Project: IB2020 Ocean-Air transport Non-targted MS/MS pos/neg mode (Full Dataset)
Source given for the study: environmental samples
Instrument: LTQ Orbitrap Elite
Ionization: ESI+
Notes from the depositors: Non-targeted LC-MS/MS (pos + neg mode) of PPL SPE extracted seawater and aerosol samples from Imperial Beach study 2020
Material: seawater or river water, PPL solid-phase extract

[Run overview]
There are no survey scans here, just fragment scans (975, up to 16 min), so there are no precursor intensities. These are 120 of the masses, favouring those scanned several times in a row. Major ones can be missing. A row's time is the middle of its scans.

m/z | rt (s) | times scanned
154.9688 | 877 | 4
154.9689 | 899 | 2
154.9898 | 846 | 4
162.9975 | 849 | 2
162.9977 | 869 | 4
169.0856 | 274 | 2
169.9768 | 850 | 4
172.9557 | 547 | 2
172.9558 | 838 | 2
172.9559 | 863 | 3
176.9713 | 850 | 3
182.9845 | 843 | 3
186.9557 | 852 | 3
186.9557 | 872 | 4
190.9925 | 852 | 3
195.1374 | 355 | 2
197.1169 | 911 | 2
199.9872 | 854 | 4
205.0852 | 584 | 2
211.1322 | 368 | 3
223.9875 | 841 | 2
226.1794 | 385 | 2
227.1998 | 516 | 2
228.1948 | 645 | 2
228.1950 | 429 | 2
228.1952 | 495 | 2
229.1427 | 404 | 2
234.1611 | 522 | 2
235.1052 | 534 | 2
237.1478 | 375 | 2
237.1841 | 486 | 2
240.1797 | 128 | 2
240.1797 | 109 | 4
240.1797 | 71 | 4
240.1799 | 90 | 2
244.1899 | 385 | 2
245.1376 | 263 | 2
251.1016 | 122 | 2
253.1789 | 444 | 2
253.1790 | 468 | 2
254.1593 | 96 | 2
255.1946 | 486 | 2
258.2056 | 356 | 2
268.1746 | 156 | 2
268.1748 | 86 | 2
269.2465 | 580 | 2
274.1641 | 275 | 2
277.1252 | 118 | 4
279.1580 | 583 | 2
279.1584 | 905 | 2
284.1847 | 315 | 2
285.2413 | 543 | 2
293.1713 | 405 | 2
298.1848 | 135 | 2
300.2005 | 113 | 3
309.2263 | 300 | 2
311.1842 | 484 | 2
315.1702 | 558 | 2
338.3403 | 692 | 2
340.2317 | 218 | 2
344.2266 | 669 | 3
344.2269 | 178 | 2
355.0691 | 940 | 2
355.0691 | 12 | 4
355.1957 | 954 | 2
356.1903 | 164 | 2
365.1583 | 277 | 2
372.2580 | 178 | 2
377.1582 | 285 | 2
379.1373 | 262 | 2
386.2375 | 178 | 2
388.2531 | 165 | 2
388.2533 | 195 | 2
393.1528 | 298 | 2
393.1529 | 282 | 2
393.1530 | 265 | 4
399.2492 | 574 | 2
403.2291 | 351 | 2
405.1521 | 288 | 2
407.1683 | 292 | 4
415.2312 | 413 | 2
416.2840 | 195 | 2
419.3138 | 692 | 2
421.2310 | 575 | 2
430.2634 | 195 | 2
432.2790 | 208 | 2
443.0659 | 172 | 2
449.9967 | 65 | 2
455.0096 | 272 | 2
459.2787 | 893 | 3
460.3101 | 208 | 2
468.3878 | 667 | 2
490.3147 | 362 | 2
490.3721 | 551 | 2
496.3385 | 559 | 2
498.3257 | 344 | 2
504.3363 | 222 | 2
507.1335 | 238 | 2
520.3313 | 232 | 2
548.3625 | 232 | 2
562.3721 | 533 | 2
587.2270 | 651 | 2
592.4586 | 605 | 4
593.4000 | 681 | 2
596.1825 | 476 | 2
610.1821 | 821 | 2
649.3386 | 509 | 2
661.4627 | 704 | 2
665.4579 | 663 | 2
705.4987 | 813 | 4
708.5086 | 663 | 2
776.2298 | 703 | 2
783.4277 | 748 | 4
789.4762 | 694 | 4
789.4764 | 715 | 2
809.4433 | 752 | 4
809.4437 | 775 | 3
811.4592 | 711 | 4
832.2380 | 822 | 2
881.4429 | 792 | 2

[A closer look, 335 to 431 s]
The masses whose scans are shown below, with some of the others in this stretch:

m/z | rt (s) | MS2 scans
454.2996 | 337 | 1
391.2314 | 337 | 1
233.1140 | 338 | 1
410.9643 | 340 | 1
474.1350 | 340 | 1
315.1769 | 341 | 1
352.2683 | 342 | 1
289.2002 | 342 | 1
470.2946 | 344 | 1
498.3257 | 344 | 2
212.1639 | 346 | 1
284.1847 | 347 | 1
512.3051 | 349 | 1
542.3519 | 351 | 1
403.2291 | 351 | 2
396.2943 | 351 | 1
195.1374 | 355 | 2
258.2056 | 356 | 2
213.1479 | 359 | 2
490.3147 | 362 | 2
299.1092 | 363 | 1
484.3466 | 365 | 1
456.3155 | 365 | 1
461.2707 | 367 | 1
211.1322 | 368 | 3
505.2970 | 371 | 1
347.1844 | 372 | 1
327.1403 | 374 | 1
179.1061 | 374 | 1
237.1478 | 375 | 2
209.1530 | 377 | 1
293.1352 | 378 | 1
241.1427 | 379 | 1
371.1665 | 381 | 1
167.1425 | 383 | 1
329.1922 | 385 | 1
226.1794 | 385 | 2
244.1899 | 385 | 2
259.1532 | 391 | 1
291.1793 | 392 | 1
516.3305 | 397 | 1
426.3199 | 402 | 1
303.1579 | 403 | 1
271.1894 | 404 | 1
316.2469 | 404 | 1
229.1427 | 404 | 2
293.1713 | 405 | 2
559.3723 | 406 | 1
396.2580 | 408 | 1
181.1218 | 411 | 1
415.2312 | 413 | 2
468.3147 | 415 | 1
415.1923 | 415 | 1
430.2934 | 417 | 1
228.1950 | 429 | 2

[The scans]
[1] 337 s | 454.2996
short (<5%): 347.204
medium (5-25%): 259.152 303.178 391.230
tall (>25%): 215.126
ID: C21H44NO9+; most likely C21H40O9 as [M+NH4]+. No structure assigned.
Peaks:
- m/z 215.126 C11H19O4+
- m/z 391.230 C19H35O8+

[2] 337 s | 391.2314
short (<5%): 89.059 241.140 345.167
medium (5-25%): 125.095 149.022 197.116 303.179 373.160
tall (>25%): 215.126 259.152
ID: C19H35O8+; most likely C19H34O8 as [M+H]+. No structure assigned.
Peaks:
- m/z 89.059 C4H9O2+
- m/z 125.095 C8H13O+
- m/z 149.022 C8H5O3+
- m/z 197.116 C11H17O3+ (C8H18O5 lost)
- m/z 215.126 C11H19O4+ (C8H16O4 lost)
- m/z 259.152 C13H23O5+ (C6H12O3 lost)
- m/z 303.179 C15H27O6+ (C4H8O2 lost)
Candidates for C19H34O8 [M+H]+, with the chance of each:
- 0.19 O=C1CCCCCCCC(=O)OCCOCCOCCOCCOCCO1 (in silico)
- 0.81 something else

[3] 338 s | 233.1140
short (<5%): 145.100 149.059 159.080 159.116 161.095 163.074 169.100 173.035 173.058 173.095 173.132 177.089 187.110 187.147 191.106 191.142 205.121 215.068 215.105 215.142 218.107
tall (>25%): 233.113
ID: Tentative composition C12H18NaO3+. The call may need more than this one scan.

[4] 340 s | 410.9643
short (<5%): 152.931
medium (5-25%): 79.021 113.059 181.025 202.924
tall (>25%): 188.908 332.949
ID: Likely inorganic or metal-containing ion.

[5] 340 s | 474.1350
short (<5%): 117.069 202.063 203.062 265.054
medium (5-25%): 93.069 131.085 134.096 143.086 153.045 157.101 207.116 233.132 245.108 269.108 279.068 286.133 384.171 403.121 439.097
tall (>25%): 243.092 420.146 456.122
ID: Neutral losses: H2O to 456.122, H2O + NH3 to 439.097. By mass alone: 134.096 C9H12N+, 131.085 C10H11+, 93.069 C7H9+.

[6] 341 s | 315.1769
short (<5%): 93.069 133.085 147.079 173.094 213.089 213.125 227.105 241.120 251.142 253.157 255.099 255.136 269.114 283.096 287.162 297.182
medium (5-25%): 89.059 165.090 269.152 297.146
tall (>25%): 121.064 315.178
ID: By mass alone: 133.085 C6H13O3+, 121.064 C8H9O+, 93.069 C7H9+, 89.059 C4H9O2+. Often a marker: 89.059 (polyethylene glycol unit); isomers are possible.

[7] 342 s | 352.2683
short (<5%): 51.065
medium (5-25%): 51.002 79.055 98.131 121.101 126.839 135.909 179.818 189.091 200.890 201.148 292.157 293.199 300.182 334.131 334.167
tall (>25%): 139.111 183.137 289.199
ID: Tentative formulas, best first: C17H38NO6+ 0.63. Top candidate: [M+NH4]+ of C17H34O6. If C17H38NO6+: assigned product ions: 289.199 C15H29O5+, 183.137 C11H19O2+, 139.111 C9H15O+, 121.101 C9H13+.

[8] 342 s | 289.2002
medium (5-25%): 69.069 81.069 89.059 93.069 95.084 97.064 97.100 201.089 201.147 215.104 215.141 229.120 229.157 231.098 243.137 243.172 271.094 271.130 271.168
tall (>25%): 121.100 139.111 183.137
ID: Tentative composition C15H29O5+.
Peaks:
- m/z 69.069 C5H9+
- m/z 81.069 C6H9+
- m/z 89.059 C4H9O2+
- m/z 93.069 C7H9+
- m/z 95.084 C7H11+ (C8H18O5 lost)
- m/z 97.064 C6H9O+ (C9H20O4 lost)
- m/z 97.100 C7H13+ (C8H16O5 lost)
- m/z 121.100 C9H13+
- m/z 139.111 C9H15O+ (C6H14O4 lost)
- m/z 183.137 C11H19O2+ (C4H10O3 lost)
- m/z 201.147 C11H21O3+ (C4H8O2 lost)
Candidates for C15H30O6 [M+H-H2O]+, with the chance of each:
- 0.13 O=C(CCCCCCCCO)OCCOCCOCCO (in silico)
- 0.87 something else

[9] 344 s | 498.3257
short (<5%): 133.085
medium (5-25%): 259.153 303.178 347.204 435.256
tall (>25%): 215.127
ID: C23H48NO10+; most likely C23H44O10 as [M+NH4]+. No structure assigned.
Peaks:
- m/z 133.085 C6H13O3+
- m/z 215.127 C11H19O4+
- m/z 259.153 C13H23O5+
- m/z 435.256 C21H39O9+

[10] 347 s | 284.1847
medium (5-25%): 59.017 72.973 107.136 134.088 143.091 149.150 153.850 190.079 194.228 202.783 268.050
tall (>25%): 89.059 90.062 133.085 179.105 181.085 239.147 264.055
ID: The ion is C15H26NO4+.

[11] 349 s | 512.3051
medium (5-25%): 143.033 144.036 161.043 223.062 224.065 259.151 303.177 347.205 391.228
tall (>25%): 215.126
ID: Tentative composition C23H46NO11+.
Peaks:
- m/z 143.033 C6H7O4+
- m/z 161.043 C6H9O5+
- m/z 215.126 C11H19O4+
- m/z 347.205 C17H31O7+ (C6H15NO4 lost)

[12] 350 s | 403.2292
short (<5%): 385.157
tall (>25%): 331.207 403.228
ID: The ion is C18H36NaO8+. A better scan would help confirm this.
Peaks:
- m/z 331.207 C15H32NaO6+ (C3H4O2 lost)
- m/z 403.228 C18H36NaO8+ (precursor)

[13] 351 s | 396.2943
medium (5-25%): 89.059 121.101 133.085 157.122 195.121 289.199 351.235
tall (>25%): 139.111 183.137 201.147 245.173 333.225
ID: C19H42NO7+; most likely C19H38O7 as [M+NH4]+. No structure assigned.
Peaks:
- m/z 89.059 C4H9O2+
- m/z 121.101 C9H13+
- m/z 133.085 C6H13O3+
- m/z 139.111 C9H15O+
- m/z 157.122 C9H17O2+
- m/z 183.137 C11H19O2+
- m/z 195.121 C8H19O5+
- m/z 201.147 C11H21O3+
- m/z 333.225 C17H33O6+
- m/z 351.235 C17H35O7+ (C2H7N lost)

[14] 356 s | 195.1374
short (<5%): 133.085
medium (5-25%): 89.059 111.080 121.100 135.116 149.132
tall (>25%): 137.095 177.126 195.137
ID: The ion is C12H19O2+.
Peaks:
- m/z 111.080 C7H11O+ (C5H8O lost)
- m/z 121.100 C9H13+ (C3H6O2 lost)
- m/z 135.116 C10H15+ (C2H4O2 lost)
- m/z 137.095 C9H13O+ (C3H6O lost)
- m/z 149.132 C11H17+ (CH2O2 lost)
- m/z 177.126 C12H17O+ (H2O lost)
- m/z 195.137 C12H19O2+ (precursor)

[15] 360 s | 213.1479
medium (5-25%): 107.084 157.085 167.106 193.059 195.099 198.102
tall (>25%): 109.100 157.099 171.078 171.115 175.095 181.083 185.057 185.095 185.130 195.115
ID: The ion is C12H21O3+. A better scan would help confirm this.

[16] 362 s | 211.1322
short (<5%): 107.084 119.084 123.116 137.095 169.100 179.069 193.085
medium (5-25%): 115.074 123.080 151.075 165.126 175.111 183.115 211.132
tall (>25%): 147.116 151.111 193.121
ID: C12H19O3+; most likely C12H18O3 as [M+H]+. No structure assigned.
Peaks:
- m/z 107.084 C8H11+ (C4H8O3 lost)
- m/z 115.074 C6H11O2+ (C6H8O lost)
- m/z 119.084 C9H11+ (C3H8O3 lost)
- m/z 123.080 C8H11O+ (C4H8O2 lost)
- m/z 123.116 C9H15+ (C3H4O3 lost)
- m/z 137.095 C9H13O+ (C3H6O2 lost)
- m/z 147.116 C11H15+ (CH2O2 + H2O lost)
- m/z 151.075 C9H11O2+ (C3H8O lost)
- m/z 151.111 C10H15O+ (C2H4O2 lost)
- m/z 165.126 C11H17O+ (CH2O2 lost)
- m/z 175.111 C12H15O+ (2 H2O lost)
- m/z 193.121 C12H17O2+ (H2O lost)
- m/z 211.132 C12H19O3+ (precursor)
Candidates for C12H18O3 [M+H]+, with the chance of each:
- 0.21 Jasmonic acid, CCC=CCC1C(=O)CCC1CC(=O)O
- 0.09 CCCc1oc(CCC(=O)O)c(C)c1C (in silico)
- 0.70 something else

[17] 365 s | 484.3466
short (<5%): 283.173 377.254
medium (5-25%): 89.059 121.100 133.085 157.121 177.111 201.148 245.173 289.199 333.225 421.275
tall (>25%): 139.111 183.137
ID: C23H50NO9+; most likely C23H46O9 as [M+NH4]+. No structure assigned.
Peaks:
- m/z 89.059 C4H9O2+
- m/z 121.100 C9H13+
- m/z 133.085 C6H13O3+
- m/z 139.111 C9H15O+
- m/z 157.121 C9H17O2+
- m/z 177.111 C8H17O4+
- m/z 183.137 C11H19O2+
- m/z 201.148 C11H21O3+
- m/z 245.173 C13H25O4+
- m/z 283.173 C12H27O7+
- m/z 421.275 C21H41O8+

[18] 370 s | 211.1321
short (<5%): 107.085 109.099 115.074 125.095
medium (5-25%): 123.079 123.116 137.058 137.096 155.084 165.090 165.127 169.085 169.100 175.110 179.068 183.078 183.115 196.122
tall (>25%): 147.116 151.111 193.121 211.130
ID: The ion is C12H19O3+.
Peaks:
- m/z 107.085 C8H11+ (C4H8O3 lost)
- m/z 115.074 C6H11O2+ (C6H8O lost)
- m/z 123.079 C8H11O+ (C4H8O2 lost)
- m/z 123.116 C9H15+ (C3H4O3 lost)
- m/z 125.095 C8H13O+ (C4H6O2 lost)
- m/z 137.058 C8H9O2+ (C4H10O lost)
- m/z 137.096 C9H13O+ (C3H6O2 lost)
- m/z 147.116 C11H15+ (CH2O2 + H2O lost)
- m/z 151.111 C10H15O+ (C2H4O2 lost)
- m/z 165.090 C10H13O2+ (C2H6O lost)
- m/z 165.127 C11H17O+ (CH2O2 lost)
- m/z 169.085 C9H13O3+ (C3H6 lost)
- m/z 175.110 C12H15O+ (2 H2O lost)
- m/z 193.121 C12H17O2+ (H2O lost)
- m/z 211.130 C12H19O3+ (precursor)

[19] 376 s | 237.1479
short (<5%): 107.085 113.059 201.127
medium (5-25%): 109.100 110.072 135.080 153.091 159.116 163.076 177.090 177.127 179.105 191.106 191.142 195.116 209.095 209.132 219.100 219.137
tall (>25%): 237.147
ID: The ion is C14H21O3+.
Peaks:
- m/z 107.085 C8H11+ (C6H10O3 lost)
- m/z 109.100 C8H13+ (C6H8O3 lost)
- m/z 113.059 C6H9O2+ (C8H12O lost)
- m/z 135.080 C9H11O+ (C5H10O2 lost)
- m/z 159.116 C12H15+ (C2H6O3 lost)
- m/z 177.090 C11H13O2+ (C3H8O lost)
- m/z 177.127 C12H17O+ (C2H4O2 lost)
- m/z 179.105 C11H15O2+ (C3H6O lost)
- m/z 191.106 C12H15O2+ (C2H6O lost)
- m/z 191.142 C13H19O+ (CH2O2 lost)
- m/z 201.127 C14H17O+ (2 H2O lost)
- m/z 219.137 C14H19O2+ (H2O lost)
- m/z 237.147 C14H21O3+ (precursor)

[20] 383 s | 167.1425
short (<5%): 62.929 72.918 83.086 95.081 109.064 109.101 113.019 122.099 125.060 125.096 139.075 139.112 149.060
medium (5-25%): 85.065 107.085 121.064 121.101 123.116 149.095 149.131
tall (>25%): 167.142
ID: Tentative composition C11H19O+. Possibly formed in the source.
Peaks:
- m/z 83.086 C6H11+ (C5H8O lost)
- m/z 85.065 C5H9O+ (C6H10 lost)
- m/z 107.085 C8H11+ (C3H8O lost)
- m/z 109.064 C7H9O+ (C4H10 lost)
- m/z 109.101 C8H13+ (C3H6O lost)
- m/z 121.101 C9H13+ (C2H6O lost)
- m/z 123.116 C9H15+ (C2H4O lost)
- m/z 125.096 C8H13O+ (C3H6 lost)
- m/z 149.131 C11H17+ (H2O lost)
- m/z 167.142 C11H19O+ (precursor)

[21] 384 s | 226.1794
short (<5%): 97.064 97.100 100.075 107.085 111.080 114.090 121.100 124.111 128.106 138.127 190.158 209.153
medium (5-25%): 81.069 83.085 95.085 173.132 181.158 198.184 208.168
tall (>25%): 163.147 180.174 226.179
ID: The ion is C13H24NO2+.
Peaks:
- m/z 81.069 C6H9+ (C7H15NO2 lost)
- m/z 83.085 C6H11+ (C7H13NO2 lost)
- m/z 95.085 C7H11+ (C6H13NO2 lost)
- m/z 97.064 C6H9O+ (C7H15NO lost)
- m/z 97.100 C7H13+ (C6H11NO2 lost)
- m/z 100.075 C5H10NO+ (C8H14O lost)
- m/z 107.085 C8H11+ (C5H13NO2 lost)
- m/z 111.080 C7H11O+ (C6H13NO lost)
- m/z 114.090 C6H12NO+ (C7H12O lost)
- m/z 121.100 C9H13+ (C4H11NO2 lost)
- m/z 124.111 C8H14N+ (C5H10O2 lost)
- m/z 128.106 C7H14NO+ (C6H10O lost)
- m/z 138.127 C9H16N+ (C4H8O2 lost)
- m/z 163.147 C12H19+ (CH5NO2 lost)
- m/z 173.132 C13H17+ (2 H2O + NH3 lost)
- m/z 180.174 C12H22N+ (CH2O2 lost)
- m/z 181.158 C12H21O+ (CH3NO lost)
- m/z 190.158 C13H20N+ (2 H2O lost)
- m/z 198.184 C12H24NO+ (CO lost)
- m/z 208.168 C13H22NO+ (H2O lost)
- m/z 209.153 C13H21O2+ (NH3 lost)
- m/z 226.179 C13H24NO2+ (precursor)

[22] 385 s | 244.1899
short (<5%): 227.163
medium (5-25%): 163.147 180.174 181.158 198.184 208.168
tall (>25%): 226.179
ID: C13H26NO3+; most likely C13H25NO3 as [M+H]+. No structure assigned.
Peaks:
- m/z 163.147 C12H19+
- m/z 180.174 C12H22N+ (CH2O2 + H2O lost)
- m/z 181.158 C12H21O+ (CH5NO2 lost)
- m/z 198.184 C12H24NO+ (CH2O2 lost)
- m/z 208.168 C13H22NO+ (2 H2O lost)
- m/z 226.179 C13H24NO2+ (H2O lost)
- m/z 227.163 C13H23O3+ (NH3 lost)
Candidates for C13H25NO3 [M+H]+, with the chance of each:
- 0.08 13-amino-13-oxotridecanoic acid, NC(=O)CCCCCCCCCCCC(=O)O (in silico)
- 0.05 N-Undecanoylglycine, CCCCCCCCCCC(=O)NCC(=O)O
- 0.04 NCCCC(=O)CCCCCCCCC(=O)O (in silico)
- 0.83 something else

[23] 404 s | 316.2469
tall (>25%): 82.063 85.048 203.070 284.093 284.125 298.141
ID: Tentative composition C17H34NO4+.

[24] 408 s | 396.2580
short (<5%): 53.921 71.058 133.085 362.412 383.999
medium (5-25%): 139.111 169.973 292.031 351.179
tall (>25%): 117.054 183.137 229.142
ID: C18H38NO8+; most likely C18H34O8 as [M+NH4]+. No structure assigned.
Peaks:
- m/z 117.054 C5H9O3+
- m/z 133.085 C6H13O3+
- m/z 139.111 C9H15O+
- m/z 183.137 C11H19O2+
Candidates for C18H34O8 [M+NH4]+, with the chance of each:
- 0.43 O=C(O)CCCCCCCCC(=O)OCCOCCOCCOCCO
- 0.14 bis[2-(2-hydroxyethoxy)ethyl] decanedioate, O=C(CCCCCCCCC(=O)OCCOCCO)OCCOCCO
- 0.43 something else

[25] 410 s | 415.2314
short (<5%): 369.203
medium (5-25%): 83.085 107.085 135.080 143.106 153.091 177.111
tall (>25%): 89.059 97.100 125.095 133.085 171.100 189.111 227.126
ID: The ion is C21H35O8+.
Peaks:
- m/z 83.085 C6H11+
- m/z 89.059 C4H9O2+
- m/z 97.100 C7H13+
- m/z 107.085 C8H11+
- m/z 125.095 C8H13O+
- m/z 133.085 C6H13O3+
- m/z 135.080 C9H11O+
- m/z 143.106 C8H15O2+
- m/z 153.091 C9H13O2+
- m/z 171.100 C9H15O3+
- m/z 177.111 C8H17O4+
- m/z 189.111 C9H17O4+
- m/z 227.126 C12H19O4+ (C9H16O4 lost)

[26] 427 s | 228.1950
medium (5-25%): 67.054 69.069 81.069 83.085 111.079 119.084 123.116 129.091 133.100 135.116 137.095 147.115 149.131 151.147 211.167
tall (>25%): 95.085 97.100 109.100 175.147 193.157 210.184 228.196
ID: The ion is C13H26NO2+.
Peaks:
- m/z 67.054 C5H7+ (C8H19NO2 lost)
- m/z 69.069 C5H9+ (C8H17NO2 lost)
- m/z 81.069 C6H9+ (C7H17NO2 lost)
- m/z 83.085 C6H11+ (C7H15NO2 lost)
- m/z 95.085 C7H11+ (C6H15NO2 lost)
- m/z 97.100 C7H13+ (C6H13NO2 lost)
- m/z 109.100 C8H13+ (C5H13NO2 lost)
- m/z 111.079 C7H11O+ (C6H15NO lost)
- m/z 119.084 C9H11+
- m/z 123.116 C9H15+ (C4H11NO2 lost)
- m/z 129.091 C7H13O2+ (C6H13N lost)
- m/z 133.100 C10H13+
- m/z 135.116 C10H15+
- m/z 147.115 C11H15+
- m/z 149.131 C11H17+
- m/z 151.147 C11H19+ (C2H7NO2 lost)
- m/z 175.147 C13H19+ (2 H2O + NH3 lost)
- m/z 193.157 C13H21O+ (H2O + NH3 lost)
- m/z 210.184 C13H24NO+ (H2O lost)
- m/z 211.167 C13H23O2+ (NH3 lost)
- m/z 228.196 C13H26NO2+ (precursor)

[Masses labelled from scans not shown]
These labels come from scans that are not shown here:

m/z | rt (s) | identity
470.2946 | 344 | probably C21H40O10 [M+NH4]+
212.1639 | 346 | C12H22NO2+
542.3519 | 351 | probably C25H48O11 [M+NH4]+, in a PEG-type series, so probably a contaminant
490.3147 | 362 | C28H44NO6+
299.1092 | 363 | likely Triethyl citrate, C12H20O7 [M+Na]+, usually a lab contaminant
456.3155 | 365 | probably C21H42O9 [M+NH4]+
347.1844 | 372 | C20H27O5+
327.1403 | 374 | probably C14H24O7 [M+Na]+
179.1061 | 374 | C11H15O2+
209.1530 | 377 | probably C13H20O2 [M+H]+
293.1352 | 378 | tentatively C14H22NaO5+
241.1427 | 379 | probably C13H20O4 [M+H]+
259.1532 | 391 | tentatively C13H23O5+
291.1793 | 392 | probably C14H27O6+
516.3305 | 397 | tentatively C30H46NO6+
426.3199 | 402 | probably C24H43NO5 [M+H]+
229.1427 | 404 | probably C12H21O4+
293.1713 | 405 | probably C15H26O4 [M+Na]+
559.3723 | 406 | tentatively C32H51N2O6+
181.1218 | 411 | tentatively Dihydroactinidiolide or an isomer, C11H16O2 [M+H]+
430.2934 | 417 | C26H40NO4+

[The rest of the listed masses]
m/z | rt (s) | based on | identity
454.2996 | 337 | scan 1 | probably C21H40O9 [M+NH4]+, in a PEG-type series, so probably a contaminant
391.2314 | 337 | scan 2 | probably C19H34O8 [M+H]+
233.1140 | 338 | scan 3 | tentatively C12H18NaO3+
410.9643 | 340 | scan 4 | probably an inorganic or metal-containing ion
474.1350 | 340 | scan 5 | unlabelled
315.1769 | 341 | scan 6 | unlabelled
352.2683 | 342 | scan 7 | unlabelled
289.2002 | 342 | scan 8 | tentatively C15H29O5+
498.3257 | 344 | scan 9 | probably C23H44O10 [M+NH4]+, in a PEG-type series, so probably a contaminant
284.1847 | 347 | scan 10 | probably C15H26NO4+
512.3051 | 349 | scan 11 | tentatively C23H46NO11+
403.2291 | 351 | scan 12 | probably C18H36NaO8+
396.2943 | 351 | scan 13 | probably C19H38O7 [M+NH4]+
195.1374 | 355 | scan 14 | C12H19O2+
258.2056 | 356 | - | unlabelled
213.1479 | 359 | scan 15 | probably C12H21O3+
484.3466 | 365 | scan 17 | probably C23H46O9 [M+NH4]+
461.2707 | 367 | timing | probably [M+Na]+ of the molecule that gives 456.3155 (C21H42O9)
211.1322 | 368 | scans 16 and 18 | probably C12H18O3 [M+H]+
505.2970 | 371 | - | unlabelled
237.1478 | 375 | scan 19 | C14H21O3+
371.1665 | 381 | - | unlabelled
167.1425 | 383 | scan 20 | tentatively C11H19O+
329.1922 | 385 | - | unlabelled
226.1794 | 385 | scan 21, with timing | probably [M+H-H2O]+ of the molecule that gives 244.1899 (C13H25NO3)
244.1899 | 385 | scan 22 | probably C13H25NO3 [M+H]+
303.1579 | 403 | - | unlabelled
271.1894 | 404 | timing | probably [M+H]+ of the molecule that gives 293.1713 (C15H26O4)
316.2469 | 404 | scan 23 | tentatively C17H34NO4+
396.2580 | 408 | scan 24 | probably C18H34O8 [M+NH4]+
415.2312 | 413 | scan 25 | C21H35O8+
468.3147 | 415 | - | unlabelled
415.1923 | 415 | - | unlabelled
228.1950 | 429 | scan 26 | C13H26NO2+

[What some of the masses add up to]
- At 365 s, 2 masses probably come from one molecule, C21H42O9: 456.3155 [M+NH4]+ and 461.2707 [M+Na]+.
- At 385 s, 2 masses probably come from one molecule, C13H25NO3: 244.1899 [M+H]+ and 226.1794 [M+H-H2O]+.
- At 405 s, 2 masses probably come from one molecule, C15H26O4: 293.1713 [M+Na]+ and 271.1894 [M+H]+.